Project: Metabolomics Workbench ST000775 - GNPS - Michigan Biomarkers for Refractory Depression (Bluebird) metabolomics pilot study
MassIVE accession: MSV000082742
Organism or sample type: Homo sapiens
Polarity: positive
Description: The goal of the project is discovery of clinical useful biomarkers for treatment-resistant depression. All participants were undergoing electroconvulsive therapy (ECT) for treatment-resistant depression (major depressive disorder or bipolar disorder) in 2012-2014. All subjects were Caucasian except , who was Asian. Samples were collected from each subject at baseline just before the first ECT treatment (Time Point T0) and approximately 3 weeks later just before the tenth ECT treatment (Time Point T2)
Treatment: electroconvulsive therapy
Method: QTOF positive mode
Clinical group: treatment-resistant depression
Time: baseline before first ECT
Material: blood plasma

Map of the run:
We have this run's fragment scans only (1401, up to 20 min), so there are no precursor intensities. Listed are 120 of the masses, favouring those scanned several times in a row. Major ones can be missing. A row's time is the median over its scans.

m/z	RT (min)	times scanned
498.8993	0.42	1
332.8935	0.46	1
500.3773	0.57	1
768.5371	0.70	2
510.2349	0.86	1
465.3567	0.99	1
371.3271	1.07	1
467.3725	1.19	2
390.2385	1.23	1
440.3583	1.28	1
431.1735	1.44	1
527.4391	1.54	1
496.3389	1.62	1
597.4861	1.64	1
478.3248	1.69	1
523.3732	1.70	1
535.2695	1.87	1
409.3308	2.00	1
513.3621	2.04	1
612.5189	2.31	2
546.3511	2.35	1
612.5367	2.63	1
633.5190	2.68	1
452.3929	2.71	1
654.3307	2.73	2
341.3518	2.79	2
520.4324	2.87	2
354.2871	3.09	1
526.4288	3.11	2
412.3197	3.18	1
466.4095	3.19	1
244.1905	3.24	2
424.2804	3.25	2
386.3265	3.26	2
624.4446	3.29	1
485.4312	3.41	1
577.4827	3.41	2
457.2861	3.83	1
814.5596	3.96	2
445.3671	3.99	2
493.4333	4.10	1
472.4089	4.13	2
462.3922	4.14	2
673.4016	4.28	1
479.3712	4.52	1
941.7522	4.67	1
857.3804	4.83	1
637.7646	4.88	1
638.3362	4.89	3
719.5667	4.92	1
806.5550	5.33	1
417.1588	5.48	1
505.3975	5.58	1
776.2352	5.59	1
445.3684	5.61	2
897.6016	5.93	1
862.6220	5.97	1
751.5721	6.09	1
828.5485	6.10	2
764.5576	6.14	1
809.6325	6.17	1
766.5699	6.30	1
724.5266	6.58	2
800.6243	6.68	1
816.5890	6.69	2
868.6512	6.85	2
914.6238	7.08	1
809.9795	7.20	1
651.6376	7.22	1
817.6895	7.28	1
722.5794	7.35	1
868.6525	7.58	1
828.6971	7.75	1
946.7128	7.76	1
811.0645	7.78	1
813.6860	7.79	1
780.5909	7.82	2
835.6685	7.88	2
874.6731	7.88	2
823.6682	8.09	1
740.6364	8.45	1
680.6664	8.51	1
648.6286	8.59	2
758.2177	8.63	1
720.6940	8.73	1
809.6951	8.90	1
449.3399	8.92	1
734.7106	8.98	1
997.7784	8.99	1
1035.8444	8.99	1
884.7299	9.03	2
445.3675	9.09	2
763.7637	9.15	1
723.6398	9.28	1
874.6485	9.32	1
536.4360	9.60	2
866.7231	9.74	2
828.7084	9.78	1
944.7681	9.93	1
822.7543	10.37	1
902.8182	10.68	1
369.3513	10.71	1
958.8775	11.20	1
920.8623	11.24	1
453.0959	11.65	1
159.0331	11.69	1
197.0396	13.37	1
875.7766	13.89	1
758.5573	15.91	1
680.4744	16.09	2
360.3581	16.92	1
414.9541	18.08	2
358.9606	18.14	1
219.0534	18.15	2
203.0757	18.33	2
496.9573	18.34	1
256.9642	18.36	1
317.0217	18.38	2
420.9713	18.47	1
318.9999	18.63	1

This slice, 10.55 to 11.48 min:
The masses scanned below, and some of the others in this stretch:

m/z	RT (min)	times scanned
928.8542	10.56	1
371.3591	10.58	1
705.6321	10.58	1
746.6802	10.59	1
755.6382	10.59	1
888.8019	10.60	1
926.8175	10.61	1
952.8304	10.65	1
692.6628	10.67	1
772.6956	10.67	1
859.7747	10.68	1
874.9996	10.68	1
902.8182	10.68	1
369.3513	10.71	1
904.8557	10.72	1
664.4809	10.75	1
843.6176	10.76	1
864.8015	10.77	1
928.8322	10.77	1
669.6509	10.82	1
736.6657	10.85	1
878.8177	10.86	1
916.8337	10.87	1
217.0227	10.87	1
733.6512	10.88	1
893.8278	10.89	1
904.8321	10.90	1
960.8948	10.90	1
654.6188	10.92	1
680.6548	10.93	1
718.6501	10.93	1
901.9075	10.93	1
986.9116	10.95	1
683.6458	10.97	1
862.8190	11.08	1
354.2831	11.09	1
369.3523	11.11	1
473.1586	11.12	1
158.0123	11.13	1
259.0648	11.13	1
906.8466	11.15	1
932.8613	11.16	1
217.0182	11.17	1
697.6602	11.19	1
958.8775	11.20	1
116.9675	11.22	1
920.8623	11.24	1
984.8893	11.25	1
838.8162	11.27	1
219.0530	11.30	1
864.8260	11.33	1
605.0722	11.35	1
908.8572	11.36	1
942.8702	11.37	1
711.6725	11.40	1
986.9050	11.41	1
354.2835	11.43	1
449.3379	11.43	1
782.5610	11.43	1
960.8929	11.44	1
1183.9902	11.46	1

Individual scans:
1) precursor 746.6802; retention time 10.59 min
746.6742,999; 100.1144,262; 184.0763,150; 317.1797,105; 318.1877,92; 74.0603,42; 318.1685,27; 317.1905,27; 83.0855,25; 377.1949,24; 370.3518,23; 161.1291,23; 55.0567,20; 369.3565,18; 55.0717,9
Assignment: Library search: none. Formula: undetermined. Small ions: 83.0855 C6H11+, 74.0603 C3H8NO+.

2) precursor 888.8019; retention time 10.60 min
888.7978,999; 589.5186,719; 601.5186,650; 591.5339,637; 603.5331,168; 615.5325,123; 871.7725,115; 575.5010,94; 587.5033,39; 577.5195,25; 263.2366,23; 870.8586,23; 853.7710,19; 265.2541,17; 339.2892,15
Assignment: Lipid: TG 53:3 (C56H102O6, [M+NH4]+).
Peak assignments:
  575.5010 C37H67O4+
  587.5033 C38H67O4+
  589.5186 C38H69O4+
  591.5339 C38H71O4+
  601.5186 C39H69O4+
  603.5331 C39H71O4+
  615.5325 C40H71O4+
  871.7725 C56H103O6+ (loss of NH3)
  888.7978 precursor

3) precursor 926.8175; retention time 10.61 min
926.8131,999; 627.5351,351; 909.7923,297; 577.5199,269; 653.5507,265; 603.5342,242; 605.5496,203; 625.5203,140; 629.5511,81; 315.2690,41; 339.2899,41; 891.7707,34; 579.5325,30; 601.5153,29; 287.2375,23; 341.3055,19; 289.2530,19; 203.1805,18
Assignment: triacylglycerol; TG 56:5; C59H104O6; [M+NH4]+.
Peak assignments:
  203.1805 C15H23+
  287.2375 C20H31O+
  289.2530 C20H33O+
  315.2690 C22H35O+
  339.2899 C21H39O3+
  341.3055 C21H41O3+
  577.5199 C37H69O4+
  579.5325 C37H71O4+
  603.5342 C39H71O4+
  605.5496 C39H73O4+
  625.5203 C41H69O4+
  627.5351 C41H71O4+
  629.5511 C41H73O4+
  653.5507 C43H73O4+
  909.7923 C59H105O6+ (loss of NH3)
  926.8131 precursor

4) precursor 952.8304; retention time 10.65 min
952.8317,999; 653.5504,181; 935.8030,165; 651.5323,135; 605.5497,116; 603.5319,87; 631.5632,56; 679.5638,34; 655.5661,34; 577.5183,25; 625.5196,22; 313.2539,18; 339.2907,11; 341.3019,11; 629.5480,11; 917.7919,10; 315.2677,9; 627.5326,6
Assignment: [M+NH4]+ of TG 58:6, C61H106O6 (rule-based lipid annotation).
Peak assignments:
  313.2539 C22H33O+
  315.2677 C22H35O+
  339.2907 C21H39O3+
  577.5183 C37H69O4+
  603.5319 C39H71O4+
  605.5497 C39H73O4+
  625.5196 C41H69O4+
  629.5480 C41H73O4+
  631.5632 C41H75O4+
  651.5323 C43H71O4+
  653.5504 C43H73O4+
  655.5661 C43H75O4+
  679.5638 C45H75O4+
  917.7919 C61H105O5+ (loss of H2O + NH3)
  935.8030 C61H107O6+ (loss of NH3)
  952.8317 precursor

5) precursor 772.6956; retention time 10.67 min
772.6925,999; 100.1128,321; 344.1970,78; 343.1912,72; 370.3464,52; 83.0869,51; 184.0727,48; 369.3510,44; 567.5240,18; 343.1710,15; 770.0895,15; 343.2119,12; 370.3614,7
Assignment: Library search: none. Formula: undetermined. Small ions: 100.1128 C6H14N+, 83.0869 C6H11+.

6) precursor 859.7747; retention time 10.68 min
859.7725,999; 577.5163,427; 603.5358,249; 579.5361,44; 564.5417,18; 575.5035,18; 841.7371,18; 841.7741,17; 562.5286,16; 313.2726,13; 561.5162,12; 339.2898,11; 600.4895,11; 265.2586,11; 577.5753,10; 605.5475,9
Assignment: Ion C55H103O6+, likely [M+H]+ of C55H102O6; structure open. (p = 0.98). Class: Glycerolipids.
Peak assignments:
  575.5035 C37H67O4+
  577.5163 C37H69O4+
  579.5361 C37H71O4+
  603.5358 C39H71O4+
  859.7725 precursor

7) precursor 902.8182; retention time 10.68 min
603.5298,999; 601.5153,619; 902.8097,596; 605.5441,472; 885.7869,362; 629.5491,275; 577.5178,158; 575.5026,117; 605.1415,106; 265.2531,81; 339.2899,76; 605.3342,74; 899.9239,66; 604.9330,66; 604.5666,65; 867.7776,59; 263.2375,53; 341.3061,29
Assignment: Level 3: TG 54:3 | C57H104O6 | [M+NH4]+.
Peak assignments:
  263.2375 C18H31O+
  265.2531 C18H33O+
  339.2899 C21H39O3+
  575.5026 C37H67O4+
  577.5178 C37H69O4+
  604.5666 C39H74NO3+
  629.5491 C41H73O4+
  867.7776 C57H103O5+ (loss of H2O + NH3)
  885.7869 C57H105O6+ (loss of NH3)
  902.8097 precursor

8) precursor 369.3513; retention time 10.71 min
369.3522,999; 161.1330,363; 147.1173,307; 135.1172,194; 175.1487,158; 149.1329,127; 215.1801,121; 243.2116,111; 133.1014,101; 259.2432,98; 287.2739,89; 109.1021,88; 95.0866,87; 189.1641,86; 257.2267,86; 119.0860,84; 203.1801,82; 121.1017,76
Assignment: Ion formula C27H45+; adduct and structure open. (p = 1.00).
Peak assignments:
  95.0866 C7H11+
  109.1021 C8H13+
  119.0860 C9H11+
  121.1017 C9H13+
  133.1014 C10H13+
  135.1172 C10H15+
  147.1173 C11H15+
  149.1329 C11H17+
  161.1330 C12H17+
  175.1487 C13H19+
  189.1641 C14H21+
  203.1801 C15H23+
  215.1801 C16H23+
  243.2116 C18H27+
  257.2267 C19H29+
  259.2432 C19H31+
  287.2739 C21H35+ (loss of C6H10)
  369.3522 precursor

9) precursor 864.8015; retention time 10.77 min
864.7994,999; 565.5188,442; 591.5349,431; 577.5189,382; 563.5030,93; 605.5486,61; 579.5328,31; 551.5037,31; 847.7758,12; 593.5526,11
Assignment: Level 3: TG 51:1 | C54H102O6 | [M+NH4]+. Sum composition; the individual chains are not resolved.
Peak assignments:
  551.5037 C35H67O4+
  563.5030 C36H67O4+
  565.5188 C36H69O4+
  577.5189 C37H69O4+
  579.5328 C37H71O4+
  591.5349 C38H71O4+
  605.5486 C39H73O4+
  864.7994 precursor

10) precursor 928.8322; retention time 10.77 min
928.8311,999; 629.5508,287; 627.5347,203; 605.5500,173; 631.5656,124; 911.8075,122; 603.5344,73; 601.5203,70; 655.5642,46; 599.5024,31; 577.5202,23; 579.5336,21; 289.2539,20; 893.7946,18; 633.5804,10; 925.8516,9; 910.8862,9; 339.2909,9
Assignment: [M+NH4]+ of TG 56:4, C59H106O6 (rule-based lipid annotation).
Peak assignments:
  289.2539 C20H33O+
  577.5202 C37H69O4+
  579.5336 C37H71O4+
  599.5024 C39H67O4+
  601.5203 C39H69O4+
  603.5344 C39H71O4+
  605.5500 C39H73O4+
  627.5347 C41H71O4+
  629.5508 C41H73O4+
  631.5656 C41H75O4+
  655.5642 C43H75O4+
  893.7946 C59H105O5+ (loss of H2O + NH3)
  911.8075 C59H107O6+ (loss of NH3)
  928.8311 precursor

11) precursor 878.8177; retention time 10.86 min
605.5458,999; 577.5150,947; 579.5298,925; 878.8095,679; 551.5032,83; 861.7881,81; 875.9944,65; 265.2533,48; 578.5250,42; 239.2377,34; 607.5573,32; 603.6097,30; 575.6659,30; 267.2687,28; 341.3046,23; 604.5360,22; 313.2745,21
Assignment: triacylglycerol; TG 52:1; C55H104O6; [M+NH4]+.
Peak assignments:
  265.2533 C18H33O+
  551.5032 C35H67O4+
  861.7881 C55H105O6+ (loss of NH3)
  878.8095 precursor

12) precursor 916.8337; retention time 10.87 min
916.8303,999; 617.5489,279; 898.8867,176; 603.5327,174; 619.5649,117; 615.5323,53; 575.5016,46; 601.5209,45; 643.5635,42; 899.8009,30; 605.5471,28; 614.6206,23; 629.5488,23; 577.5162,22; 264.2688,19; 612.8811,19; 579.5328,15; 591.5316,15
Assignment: triacylglycerol; TG 55:3; C58H106O6; [M+NH4]+.
Peak assignments:
  264.2688 C18H34N+
  575.5016 C37H67O4+
  577.5162 C37H69O4+
  579.5328 C37H71O4+
  601.5209 C39H69O4+
  603.5327 C39H71O4+
  614.6206 C42H80NO+
  615.5323 C40H71O4+
  617.5489 C40H73O4+
  619.5649 C40H75O4+
  629.5488 C41H73O4+
  643.5635 C42H75O4+
  916.8303 precursor

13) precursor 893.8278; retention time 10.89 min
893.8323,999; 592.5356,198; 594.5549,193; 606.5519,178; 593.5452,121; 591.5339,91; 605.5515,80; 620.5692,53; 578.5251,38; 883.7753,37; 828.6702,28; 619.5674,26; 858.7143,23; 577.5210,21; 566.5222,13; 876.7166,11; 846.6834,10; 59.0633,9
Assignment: Tentative composition C55H109N2O6+. This ion alone may not settle the call.

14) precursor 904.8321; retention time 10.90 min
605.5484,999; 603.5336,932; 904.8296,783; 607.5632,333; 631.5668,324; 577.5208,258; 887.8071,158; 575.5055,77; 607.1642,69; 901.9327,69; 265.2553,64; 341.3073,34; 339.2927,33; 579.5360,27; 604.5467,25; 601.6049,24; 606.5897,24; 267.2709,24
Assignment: triacylglycerol; TG 54:2; C57H106O6; [M+NH4]+.
Peak assignments:
  575.5055 C37H67O4+
  577.5208 C37H69O4+
  603.5336 C39H71O4+
  605.5484 C39H73O4+
  607.5632 C39H75O4+
  631.5668 C41H75O4+
  887.8071 C57H107O6+ (loss of NH3)
  904.8296 precursor

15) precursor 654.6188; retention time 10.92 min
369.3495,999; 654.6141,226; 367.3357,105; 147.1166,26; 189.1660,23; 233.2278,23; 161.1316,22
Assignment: CE 17:1, C44H76O2, [M+NH4]+; cholesteryl ester by its class-specific fragments.
Peak assignments:
  367.3357 C27H43+
  654.6141 precursor

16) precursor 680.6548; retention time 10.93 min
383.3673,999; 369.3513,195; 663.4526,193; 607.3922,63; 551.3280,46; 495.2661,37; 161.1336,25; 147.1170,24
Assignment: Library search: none. Formula candidates: C43H86NO4+, score 0.26.

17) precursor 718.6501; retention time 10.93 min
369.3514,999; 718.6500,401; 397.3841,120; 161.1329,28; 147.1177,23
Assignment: CE 22:4, C49H80O2, [M+NH4]+; cholesteryl ester by its class-specific fragments.
Peak assignments:
  369.3514 C27H45+
  397.3841 C29H49+
  718.6500 precursor

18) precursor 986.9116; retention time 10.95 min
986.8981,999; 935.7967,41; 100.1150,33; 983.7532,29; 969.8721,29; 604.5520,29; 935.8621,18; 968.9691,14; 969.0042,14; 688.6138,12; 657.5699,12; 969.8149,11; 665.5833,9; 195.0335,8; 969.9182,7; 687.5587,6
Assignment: Tentative composition C63H120NO6+.

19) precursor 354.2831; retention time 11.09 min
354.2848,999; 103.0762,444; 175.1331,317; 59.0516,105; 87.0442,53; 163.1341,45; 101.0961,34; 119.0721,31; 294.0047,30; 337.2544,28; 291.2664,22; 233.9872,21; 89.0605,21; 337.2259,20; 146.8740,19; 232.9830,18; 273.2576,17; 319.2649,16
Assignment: [M+NH4]+ of C17H36O6; a weak lead is CCCCOCCOCCOCOCCOCCOCCCC or something close to it. (p = 0.50). Class: Organooxygen compounds.
Peak assignments:
  87.0442 C4H7O2+
  89.0605 C4H9O2+
  101.0961 C6H13O+
  103.0762 C5H11O2+
  163.1341 C8H19O3+
  175.1331 C9H19O3+
  354.2848 precursor
Possible structures for C17H36O6 [M+NH4]+ (probability):
  CCCCOCCOCCOCOCCOCCOCCCC, p=36%
  other, p=64%

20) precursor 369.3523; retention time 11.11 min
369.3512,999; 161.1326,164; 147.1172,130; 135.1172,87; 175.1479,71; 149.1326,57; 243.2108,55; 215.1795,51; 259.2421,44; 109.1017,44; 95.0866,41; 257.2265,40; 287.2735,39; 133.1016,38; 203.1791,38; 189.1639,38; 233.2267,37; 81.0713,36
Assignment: Ion formula C27H45+; adduct and structure open. (p = 1.00).
Peak assignments:
  95.0866 C7H11+
  109.1017 C8H13+
  133.1016 C10H13+
  135.1172 C10H15+
  147.1172 C11H15+
  149.1326 C11H17+
  161.1326 C12H17+
  175.1479 C13H19+
  189.1639 C14H21+
  203.1791 C15H23+
  215.1795 C16H23+
  233.2267 C17H29+
  243.2108 C18H27+
  257.2265 C19H29+
  259.2421 C19H31+
  287.2735 C21H35+ (loss of C6H10)
  369.3512 precursor

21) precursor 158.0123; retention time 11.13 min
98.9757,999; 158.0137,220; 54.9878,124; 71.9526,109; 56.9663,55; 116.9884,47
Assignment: Likely inorganic or metal-containing ion. (p = 0.80)

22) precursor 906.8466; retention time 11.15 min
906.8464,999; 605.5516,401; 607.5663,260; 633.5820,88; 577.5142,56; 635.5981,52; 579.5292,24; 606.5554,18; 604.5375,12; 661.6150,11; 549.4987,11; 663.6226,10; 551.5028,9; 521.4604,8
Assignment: Level 3: TG 54:1 | C57H108O6 | [M+NH4]+.
Peak assignments:
  605.5516 C39H73O4+
  607.5663 C39H75O4+
  633.5820 C41H77O4+
  635.5981 C41H79O4+
  906.8464 precursor

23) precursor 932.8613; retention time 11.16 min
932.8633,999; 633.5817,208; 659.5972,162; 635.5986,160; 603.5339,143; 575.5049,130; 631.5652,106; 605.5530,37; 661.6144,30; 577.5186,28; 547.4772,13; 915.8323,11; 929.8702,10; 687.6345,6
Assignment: [M+NH4]+ of TG 56:2, C59H110O6 (rule-based lipid annotation).
Peak assignments:
  547.4772 C35H63O4+
  575.5049 C37H67O4+
  577.5186 C37H69O4+
  603.5339 C39H71O4+
  605.5530 C39H73O4+
  631.5652 C41H75O4+
  633.5817 C41H77O4+
  635.5986 C41H79O4+
  659.5972 C43H79O4+
  661.6144 C43H81O4+
  932.8633 precursor

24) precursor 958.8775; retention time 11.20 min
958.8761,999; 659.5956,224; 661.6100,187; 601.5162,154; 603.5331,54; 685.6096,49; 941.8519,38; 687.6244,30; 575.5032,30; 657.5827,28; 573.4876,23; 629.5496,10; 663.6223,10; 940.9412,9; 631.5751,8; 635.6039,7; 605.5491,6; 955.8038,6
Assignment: triacylglycerol; TG 58:3; C61H112O6; [M+NH4]+. Only the total of carbons and double bonds is known.
Peak assignments:
  573.4876 C37H65O4+
  575.5032 C37H67O4+
  601.5162 C39H69O4+
  603.5331 C39H71O4+
  629.5496 C41H73O4+
  657.5827 C43H77O4+
  659.5956 C43H79O4+
  661.6100 C43H81O4+
  685.6096 C45H81O4+
  941.8519 C61H113O6+ (loss of NH3)
  958.8761 precursor

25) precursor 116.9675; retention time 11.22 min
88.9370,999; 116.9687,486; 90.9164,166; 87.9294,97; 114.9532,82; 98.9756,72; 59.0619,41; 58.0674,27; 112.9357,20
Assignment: Likely inorganic or metal-containing ion. (p = 0.80)

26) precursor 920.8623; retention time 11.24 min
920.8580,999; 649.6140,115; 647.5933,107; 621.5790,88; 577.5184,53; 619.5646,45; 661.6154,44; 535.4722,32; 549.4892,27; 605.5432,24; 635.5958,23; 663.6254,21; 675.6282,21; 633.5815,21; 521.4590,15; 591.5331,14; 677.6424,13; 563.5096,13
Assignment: Formula only (level 4): ion C58H114NO6+; adduct uncertain.
Peak assignments:
  521.4590 C33H61O4+
  535.4722 C34H63O4+
  549.4892 C35H65O4+
  577.5184 C37H69O4+
  591.5331 C38H71O4+
  605.5432 C38H71NO4+•
  619.5646 C40H75O4+
  621.5790 C40H77O4+
  633.5815 C41H77O4+
  635.5958 C41H79O4+
  649.6140 C42H81O4+
  661.6154 C43H81O4+
  663.6254 C43H83O4+
  675.6282 C44H83O4+
  677.6424 C44H85O4+
  920.8580 precursor

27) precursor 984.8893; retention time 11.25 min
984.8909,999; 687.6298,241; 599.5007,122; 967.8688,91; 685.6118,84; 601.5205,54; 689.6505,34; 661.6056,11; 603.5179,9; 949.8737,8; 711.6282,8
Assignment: Lipid: TG 60:4 (C63H114O6, [M+NH4]+).
Peak assignments:
  599.5007 C39H67O4+
  601.5205 C39H69O4+
  685.6118 C45H81O4+
  687.6298 C45H83O4+
  689.6505 C45H85O4+
  967.8688 C63H115O6+ (loss of NH3)
  984.8909 precursor

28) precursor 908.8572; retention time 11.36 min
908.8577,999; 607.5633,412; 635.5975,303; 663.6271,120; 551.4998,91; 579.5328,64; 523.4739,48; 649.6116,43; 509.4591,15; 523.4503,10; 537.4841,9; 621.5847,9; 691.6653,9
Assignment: C57H110O6, [M+NH4]+: TG 54:0 or an isomer (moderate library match). Sum composition; the individual chains are not resolved.
Peak assignments:
  509.4591 C32H61O4+
  523.4739 C33H63O4+
  579.5328 C37H71O4+
  607.5633 C39H75O4+
  621.5847 C40H77O4+
  635.5975 C41H79O4+
  649.6116 C42H81O4+
  663.6271 C43H83O4+
  908.8577 precursor

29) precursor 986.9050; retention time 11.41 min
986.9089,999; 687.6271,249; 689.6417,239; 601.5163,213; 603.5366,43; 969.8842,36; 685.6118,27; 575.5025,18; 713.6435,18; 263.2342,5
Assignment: Lipid: TG 60:3 (C63H116O6, [M+NH4]+). Sum composition; the individual chains are not resolved.
Peak assignments:
  575.5025 C37H67O4+
  601.5163 C39H69O4+
  603.5366 C39H71O4+
  685.6118 C45H81O4+
  687.6271 C45H83O4+
  689.6417 C45H85O4+
  713.6435 C47H85O4+
  969.8842 C63H117O6+ (loss of NH3)
  986.9089 precursor

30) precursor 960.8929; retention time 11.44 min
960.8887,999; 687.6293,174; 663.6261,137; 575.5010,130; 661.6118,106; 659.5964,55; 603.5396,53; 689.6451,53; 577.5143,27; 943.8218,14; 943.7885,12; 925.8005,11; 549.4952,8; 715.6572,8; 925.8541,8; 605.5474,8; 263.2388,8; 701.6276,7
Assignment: [M+NH4]+ of TG 58:2, C61H114O6 (rule-based lipid annotation). Sum composition; the individual chains are not resolved.
Peak assignments:
  263.2388 C18H31O+
  575.5010 C37H67O4+
  603.5396 C39H71O4+
  605.5474 C39H73O4+
  659.5964 C43H79O4+
  661.6118 C43H81O4+
  663.6261 C43H83O4+
  687.6293 C45H83O4+
  689.6451 C45H85O4+
  715.6572 C47H87O4+
  925.8541 C61H113O5+ (loss of H2O + NH3)
  960.8887 precursor

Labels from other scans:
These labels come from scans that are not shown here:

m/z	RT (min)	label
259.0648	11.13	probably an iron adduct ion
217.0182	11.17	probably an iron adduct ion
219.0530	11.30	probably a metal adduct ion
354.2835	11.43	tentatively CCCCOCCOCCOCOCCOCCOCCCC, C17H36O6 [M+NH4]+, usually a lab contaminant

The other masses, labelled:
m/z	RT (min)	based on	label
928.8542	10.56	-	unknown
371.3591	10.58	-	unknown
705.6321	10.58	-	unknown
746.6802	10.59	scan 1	unknown
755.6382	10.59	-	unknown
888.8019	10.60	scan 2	TG 53:3, C56H102O6 [M+NH4]+
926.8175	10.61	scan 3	TG 56:5, C59H104O6 [M+NH4]+
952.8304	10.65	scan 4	TG 58:6, C61H106O6 [M+NH4]+
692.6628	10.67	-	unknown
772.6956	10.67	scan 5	unknown
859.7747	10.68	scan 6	probably C55H102O6 [M+H]+
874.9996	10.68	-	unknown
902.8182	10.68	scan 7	TG 54:3, C57H104O6 [M+NH4]+
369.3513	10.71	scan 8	C27H45+
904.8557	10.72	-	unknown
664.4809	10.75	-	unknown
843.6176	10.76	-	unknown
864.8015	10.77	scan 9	TG 51:1, C54H102O6 [M+NH4]+
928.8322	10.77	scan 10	TG 56:4, C59H106O6 [M+NH4]+
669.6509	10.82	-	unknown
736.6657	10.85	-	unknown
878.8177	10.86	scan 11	TG 52:1, C55H104O6 [M+NH4]+
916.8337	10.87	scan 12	TG 55:3, C58H106O6 [M+NH4]+
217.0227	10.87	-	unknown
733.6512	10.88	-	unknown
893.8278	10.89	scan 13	tentatively C55H109N2O6+
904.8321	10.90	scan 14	TG 54:2, C57H106O6 [M+NH4]+
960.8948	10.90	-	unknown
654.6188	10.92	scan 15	CE 17:1, C44H76O2 [M+NH4]+
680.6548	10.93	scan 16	unknown
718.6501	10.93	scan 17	CE 22:4, C49H80O2 [M+NH4]+
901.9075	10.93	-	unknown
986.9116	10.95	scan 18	tentatively C63H120NO6+
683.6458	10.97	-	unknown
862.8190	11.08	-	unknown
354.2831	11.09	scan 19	tentatively CCCCOCCOCCOCOCCOCCOCCCC or an isomer, C17H36O6 [M+NH4]+, usually a lab contaminant
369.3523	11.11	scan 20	C27H45+
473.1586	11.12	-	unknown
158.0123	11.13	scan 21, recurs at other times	probably an inorganic or metal-containing ion (perhaps background, or a peak's tail)
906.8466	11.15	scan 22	TG 54:1, C57H108O6 [M+NH4]+
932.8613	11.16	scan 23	TG 56:2, C59H110O6 [M+NH4]+
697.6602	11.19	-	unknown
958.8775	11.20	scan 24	TG 58:3, C61H112O6 [M+NH4]+
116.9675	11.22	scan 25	probably an inorganic or metal-containing ion
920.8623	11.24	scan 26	C58H114NO6+
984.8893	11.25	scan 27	TG 60:4, C63H114O6 [M+NH4]+
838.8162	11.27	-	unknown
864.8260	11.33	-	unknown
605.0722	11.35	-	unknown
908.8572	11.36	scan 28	tentatively TG 54:0 or an isomer, C57H110O6 [M+NH4]+
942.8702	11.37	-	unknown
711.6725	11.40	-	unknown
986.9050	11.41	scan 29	TG 60:3, C63H116O6 [M+NH4]+
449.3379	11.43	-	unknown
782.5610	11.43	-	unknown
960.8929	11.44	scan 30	TG 58:2, C61H114O6 [M+NH4]+
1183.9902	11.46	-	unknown